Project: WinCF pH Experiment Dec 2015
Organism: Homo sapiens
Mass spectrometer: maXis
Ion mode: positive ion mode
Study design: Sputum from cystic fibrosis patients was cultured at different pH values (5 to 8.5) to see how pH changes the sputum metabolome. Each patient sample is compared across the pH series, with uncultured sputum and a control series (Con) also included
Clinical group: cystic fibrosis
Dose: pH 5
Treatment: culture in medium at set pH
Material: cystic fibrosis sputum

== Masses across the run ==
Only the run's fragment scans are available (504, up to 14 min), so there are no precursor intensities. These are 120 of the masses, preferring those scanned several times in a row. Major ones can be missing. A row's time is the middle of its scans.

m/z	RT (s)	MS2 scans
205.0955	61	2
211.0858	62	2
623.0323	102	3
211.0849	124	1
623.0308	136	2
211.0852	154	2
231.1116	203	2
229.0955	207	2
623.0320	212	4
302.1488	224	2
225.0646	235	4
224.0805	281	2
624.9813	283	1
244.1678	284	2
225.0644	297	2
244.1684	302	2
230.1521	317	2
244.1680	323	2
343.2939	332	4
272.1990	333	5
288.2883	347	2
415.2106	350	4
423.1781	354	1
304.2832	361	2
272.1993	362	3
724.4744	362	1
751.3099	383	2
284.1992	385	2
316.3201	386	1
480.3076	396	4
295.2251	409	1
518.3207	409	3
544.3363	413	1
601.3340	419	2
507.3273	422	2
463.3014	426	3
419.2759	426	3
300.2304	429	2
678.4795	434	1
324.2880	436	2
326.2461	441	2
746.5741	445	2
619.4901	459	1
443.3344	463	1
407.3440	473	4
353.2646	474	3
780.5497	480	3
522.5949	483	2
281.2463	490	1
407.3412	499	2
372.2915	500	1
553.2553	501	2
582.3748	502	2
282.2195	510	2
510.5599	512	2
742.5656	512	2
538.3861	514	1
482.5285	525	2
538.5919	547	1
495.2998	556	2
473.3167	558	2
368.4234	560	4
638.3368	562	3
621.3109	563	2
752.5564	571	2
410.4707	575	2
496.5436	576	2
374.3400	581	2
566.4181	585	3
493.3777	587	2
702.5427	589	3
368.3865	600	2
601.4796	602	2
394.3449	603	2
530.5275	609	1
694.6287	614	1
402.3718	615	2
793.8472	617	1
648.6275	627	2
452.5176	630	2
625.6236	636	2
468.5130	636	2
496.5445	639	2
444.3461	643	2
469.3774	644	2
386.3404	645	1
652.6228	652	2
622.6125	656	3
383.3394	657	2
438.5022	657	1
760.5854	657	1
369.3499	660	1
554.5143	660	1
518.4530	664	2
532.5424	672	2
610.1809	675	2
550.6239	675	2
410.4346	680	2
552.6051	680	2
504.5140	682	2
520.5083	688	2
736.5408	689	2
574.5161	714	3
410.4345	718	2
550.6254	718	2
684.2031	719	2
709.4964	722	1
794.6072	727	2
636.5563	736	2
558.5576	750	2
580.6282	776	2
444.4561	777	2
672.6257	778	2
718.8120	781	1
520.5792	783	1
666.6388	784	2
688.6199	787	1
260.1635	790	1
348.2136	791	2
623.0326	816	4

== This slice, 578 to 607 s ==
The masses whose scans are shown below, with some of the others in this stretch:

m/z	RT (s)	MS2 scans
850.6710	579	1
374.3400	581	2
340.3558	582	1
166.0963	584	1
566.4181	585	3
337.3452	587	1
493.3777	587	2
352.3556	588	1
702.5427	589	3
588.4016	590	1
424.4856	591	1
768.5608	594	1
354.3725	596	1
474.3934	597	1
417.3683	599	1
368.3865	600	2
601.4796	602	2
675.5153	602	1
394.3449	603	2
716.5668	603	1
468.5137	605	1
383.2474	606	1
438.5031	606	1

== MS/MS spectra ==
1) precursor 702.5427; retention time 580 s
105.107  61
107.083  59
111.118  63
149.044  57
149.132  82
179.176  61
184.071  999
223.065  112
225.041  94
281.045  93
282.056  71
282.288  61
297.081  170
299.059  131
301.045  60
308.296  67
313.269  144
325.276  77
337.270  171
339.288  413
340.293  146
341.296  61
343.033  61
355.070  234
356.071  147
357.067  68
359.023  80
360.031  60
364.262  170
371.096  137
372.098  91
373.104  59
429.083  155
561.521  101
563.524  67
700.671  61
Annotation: Tentative composition C39H77NO7P+. A better scan would help confirm this.

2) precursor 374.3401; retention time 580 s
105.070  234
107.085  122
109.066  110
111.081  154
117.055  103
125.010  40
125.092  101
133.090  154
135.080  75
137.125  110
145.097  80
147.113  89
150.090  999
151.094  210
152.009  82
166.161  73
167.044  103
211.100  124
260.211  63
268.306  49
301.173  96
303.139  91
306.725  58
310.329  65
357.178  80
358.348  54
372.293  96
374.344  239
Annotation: Tentative composition C25H44NO+.
Peaks:
374.344 = precursor
150.090 = C9H12NO+
135.080 = C9H11O+
111.081 = C7H11O+
107.085 = C8H11+
105.070 = C8H9+

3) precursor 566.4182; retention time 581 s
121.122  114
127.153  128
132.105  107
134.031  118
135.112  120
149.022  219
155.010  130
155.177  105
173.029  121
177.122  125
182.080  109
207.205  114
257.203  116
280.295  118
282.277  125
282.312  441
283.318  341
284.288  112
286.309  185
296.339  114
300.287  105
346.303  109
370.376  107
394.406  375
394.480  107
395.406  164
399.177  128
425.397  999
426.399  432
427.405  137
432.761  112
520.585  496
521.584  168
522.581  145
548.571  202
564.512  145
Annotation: Tentative composition C29H61NO7P+. A better scan would help confirm this. Much of the strong signal is not assigned to this ion.

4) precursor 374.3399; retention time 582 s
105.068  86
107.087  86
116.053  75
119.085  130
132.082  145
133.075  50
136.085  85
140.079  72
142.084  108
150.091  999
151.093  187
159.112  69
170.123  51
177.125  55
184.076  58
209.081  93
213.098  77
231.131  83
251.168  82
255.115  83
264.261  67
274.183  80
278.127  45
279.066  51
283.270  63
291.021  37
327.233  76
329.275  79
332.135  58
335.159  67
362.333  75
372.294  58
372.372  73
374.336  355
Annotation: Tentative composition C25H44NO+.
Peaks:
374.336 = precursor
150.091 = C9H12NO+
119.085 = C9H11+

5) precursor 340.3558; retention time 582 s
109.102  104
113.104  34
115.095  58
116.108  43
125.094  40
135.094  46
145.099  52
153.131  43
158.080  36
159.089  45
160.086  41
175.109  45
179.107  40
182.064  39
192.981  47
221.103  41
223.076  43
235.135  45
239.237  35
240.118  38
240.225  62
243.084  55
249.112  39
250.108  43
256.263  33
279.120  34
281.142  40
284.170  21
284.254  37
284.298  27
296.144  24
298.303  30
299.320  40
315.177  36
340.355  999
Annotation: Tentative composition C22H46NO+. A better scan would help confirm this.

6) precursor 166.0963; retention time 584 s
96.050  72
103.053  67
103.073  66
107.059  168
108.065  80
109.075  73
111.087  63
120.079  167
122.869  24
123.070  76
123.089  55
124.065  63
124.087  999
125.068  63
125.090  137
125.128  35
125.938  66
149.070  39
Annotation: Likely formula C8H11N3O ([M+H]+, ion C8H12N3O+).
Peaks:
124.087 = C6H10N3+ loss of C2H2O
109.075 = C6H9N2+ loss of C2H3NO
107.059 = C6H7N2+ loss of C2H5NO
Ranked candidates for C8H11N3O [M+H]+:
N-(4,6-dimethylpyrimidin-2-yl)acetamide, CC(=O)Nc1nc(C)cc(C)n1, p=0.18
not listed, p=0.82

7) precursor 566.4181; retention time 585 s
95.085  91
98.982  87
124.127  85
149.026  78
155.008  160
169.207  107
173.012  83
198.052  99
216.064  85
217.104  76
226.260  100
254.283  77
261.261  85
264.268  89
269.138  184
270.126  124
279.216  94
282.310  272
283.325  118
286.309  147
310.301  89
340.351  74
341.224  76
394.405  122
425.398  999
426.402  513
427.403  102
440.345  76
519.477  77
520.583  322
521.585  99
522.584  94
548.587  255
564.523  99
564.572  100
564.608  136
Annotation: Tentative composition C29H61NO7P+. A better scan would help confirm this.

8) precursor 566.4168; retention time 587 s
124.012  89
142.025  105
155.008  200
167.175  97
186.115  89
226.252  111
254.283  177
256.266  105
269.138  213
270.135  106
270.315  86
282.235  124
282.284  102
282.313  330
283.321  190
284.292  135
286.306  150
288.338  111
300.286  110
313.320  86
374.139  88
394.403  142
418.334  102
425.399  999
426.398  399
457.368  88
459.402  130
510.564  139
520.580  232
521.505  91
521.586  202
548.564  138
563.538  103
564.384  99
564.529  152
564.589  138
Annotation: [M+H]+ of LPE 24:0, C29H60NO7P (rule-based lipid annotation).
Peaks:
425.399 = C27H53O3+ loss of C2H8NO4P
394.403 = C26H52NO+ loss of C3H9O6P
300.286 = C18H38NO2+
284.292 = C18H38NO+
282.313 = C19H40N+
270.315 = C18H40N+
254.283 = C17H36N+
226.252 = C15H32N+
142.025 = C2H9NO4P+

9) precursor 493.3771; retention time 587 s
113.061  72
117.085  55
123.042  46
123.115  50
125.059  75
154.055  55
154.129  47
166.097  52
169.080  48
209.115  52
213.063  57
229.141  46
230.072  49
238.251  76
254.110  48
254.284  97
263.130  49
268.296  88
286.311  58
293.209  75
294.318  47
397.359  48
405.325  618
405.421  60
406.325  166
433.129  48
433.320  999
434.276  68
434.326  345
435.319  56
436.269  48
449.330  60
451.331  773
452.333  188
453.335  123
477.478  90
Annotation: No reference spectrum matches. Formula candidates: C32H49N2O2+ 0.14. Precursor loses C3H6 to 451.331.

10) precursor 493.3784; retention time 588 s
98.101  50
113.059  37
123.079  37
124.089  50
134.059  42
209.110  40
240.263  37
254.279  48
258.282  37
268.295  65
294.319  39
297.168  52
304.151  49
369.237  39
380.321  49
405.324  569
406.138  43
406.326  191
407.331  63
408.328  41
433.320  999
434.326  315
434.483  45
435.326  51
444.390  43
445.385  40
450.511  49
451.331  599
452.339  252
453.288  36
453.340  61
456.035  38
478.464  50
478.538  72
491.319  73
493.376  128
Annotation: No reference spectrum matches. Formula candidates: C32H49N2O2+ 0.08. Precursor loses C3H6 to 451.331.

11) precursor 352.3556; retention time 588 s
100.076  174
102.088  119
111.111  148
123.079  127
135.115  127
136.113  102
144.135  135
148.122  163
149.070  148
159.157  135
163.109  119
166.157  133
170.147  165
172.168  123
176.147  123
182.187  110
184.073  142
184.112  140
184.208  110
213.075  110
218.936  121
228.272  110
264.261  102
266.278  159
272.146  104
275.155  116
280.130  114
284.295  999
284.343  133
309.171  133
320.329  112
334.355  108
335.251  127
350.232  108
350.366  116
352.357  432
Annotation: Tentative composition C23H46NO+. Much of the strong signal is not assigned to this ion.

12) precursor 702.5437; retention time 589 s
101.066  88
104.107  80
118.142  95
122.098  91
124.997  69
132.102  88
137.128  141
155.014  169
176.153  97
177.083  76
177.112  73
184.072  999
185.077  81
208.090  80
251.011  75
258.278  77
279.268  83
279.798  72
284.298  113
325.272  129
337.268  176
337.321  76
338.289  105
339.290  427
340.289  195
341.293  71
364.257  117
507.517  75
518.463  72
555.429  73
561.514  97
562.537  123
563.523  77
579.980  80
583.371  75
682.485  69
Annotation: Tentative composition C39H77NO7P+.
Peaks:
364.257 = C18H39NO4P+
325.272 = C20H37O3+
279.268 = C19H35O+
258.278 = C16H36NO+
132.102 = C6H14NO2+
104.107 = C5H14NO+

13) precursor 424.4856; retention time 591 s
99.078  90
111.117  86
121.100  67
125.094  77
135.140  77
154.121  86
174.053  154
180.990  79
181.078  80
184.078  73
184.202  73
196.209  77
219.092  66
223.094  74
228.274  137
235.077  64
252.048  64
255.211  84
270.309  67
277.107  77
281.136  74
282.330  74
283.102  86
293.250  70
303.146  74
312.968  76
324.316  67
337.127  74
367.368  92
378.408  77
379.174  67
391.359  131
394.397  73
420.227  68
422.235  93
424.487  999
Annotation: Tentative composition C29H62N+. A better scan would help confirm this.

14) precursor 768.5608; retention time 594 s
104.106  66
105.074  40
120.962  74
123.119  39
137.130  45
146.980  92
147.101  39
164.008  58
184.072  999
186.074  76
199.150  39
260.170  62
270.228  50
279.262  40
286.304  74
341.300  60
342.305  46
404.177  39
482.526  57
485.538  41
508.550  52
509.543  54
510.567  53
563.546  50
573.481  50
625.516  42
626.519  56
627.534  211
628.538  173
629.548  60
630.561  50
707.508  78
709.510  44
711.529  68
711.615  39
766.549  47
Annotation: Tentative composition C42H79N3O7P+.
Peaks:
711.529 = C41H76O7P+ loss of CH3N3
709.510 = C41H74O7P+ loss of CH5N3
707.508 = C40H72N2O6P+ loss of C2H7NO
563.546 = C36H71N2O2+
510.567 = C33H72N3+
482.526 = C32H68NO+
104.106 = C5H14NO+

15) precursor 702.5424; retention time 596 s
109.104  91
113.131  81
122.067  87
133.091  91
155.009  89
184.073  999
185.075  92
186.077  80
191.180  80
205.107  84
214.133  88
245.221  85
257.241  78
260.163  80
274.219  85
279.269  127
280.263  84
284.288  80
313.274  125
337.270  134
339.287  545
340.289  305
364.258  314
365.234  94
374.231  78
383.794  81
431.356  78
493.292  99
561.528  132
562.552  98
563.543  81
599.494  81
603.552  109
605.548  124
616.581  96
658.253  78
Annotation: Tentative composition C39H77NO7P+.
Peaks:
605.548 = C39H73O4+ loss of H4NO3P
562.552 = C37H72NO2+ loss of C2H5O5P
364.258 = C18H39NO4P+
339.287 = C21H39O3+
337.270 = C21H37O3+
313.274 = C19H37O3+
280.263 = C18H34NO+
260.163 = C16H22NO2+
191.180 = C14H23+
155.009 = C3H8O5P+
113.131 = C8H17+

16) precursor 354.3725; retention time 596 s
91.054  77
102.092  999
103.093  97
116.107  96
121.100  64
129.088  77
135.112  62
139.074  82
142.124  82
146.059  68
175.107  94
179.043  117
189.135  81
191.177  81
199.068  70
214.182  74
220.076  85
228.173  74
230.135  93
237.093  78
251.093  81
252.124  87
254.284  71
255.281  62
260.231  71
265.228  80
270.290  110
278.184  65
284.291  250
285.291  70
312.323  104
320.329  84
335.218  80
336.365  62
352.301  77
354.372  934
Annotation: Tentative composition C23H48NO+. A better scan would help confirm this.
Peaks:
354.372 = precursor
320.329 = C22H42N+
312.323 = C20H42NO+ loss of C3H6
254.284 = C17H36N+ loss of C6H12O
121.100 = C9H13+
116.107 = C6H14NO+
102.092 = C5H12NO+

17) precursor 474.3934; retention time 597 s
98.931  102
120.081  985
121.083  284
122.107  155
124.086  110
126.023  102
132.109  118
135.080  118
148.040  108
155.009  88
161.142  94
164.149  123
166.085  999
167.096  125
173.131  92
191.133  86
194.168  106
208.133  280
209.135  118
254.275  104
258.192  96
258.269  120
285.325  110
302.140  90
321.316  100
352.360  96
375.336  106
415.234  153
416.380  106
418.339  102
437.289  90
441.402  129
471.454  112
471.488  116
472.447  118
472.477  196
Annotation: Tentative composition C30H52NO3+.

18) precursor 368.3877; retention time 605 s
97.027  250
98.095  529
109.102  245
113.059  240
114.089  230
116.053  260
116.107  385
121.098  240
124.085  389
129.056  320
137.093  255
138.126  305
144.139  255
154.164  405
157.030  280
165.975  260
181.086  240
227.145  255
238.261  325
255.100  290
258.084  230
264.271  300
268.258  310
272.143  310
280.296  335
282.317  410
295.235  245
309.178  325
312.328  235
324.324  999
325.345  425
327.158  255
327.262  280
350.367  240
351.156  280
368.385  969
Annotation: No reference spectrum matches. Formula candidates: C24H50NO+ 0.38. Fragments with one fitting formula: 144.139 C8H18NO+, 116.107 C6H14NO+, 98.095 C6H12N+.

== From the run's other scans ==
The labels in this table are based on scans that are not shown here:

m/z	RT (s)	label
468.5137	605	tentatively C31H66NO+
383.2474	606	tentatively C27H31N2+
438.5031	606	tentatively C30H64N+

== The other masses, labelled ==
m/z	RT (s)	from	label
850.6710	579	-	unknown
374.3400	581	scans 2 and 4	tentatively C25H44NO+
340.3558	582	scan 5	tentatively C22H46NO+
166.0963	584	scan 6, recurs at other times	probably C8H11N3O [M+H]+ (perhaps background, or a peak's tail)
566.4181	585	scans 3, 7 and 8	LPE 24:0, C29H60NO7P [M+H]+
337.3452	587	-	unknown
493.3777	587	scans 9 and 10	unknown
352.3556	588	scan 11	tentatively C23H46NO+ (the spectrum may be mixed)
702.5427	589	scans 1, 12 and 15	tentatively C39H77NO7P+
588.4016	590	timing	probably [M+Na]+ of the molecule that gives 566.4181 (LPE 24:0)
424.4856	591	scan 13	tentatively C29H62N+
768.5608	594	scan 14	tentatively C42H79N3O7P+
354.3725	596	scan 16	tentatively C23H48NO+
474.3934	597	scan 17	tentatively C30H52NO3+
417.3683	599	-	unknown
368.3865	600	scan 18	unknown
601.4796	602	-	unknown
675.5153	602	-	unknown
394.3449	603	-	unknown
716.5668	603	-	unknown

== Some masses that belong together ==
- At 585 s, 2 masses probably come from one molecule, LPE 24:0 (C29H60NO7P): 566.4181 [M+H]+ and 588.4016 [M+Na]+.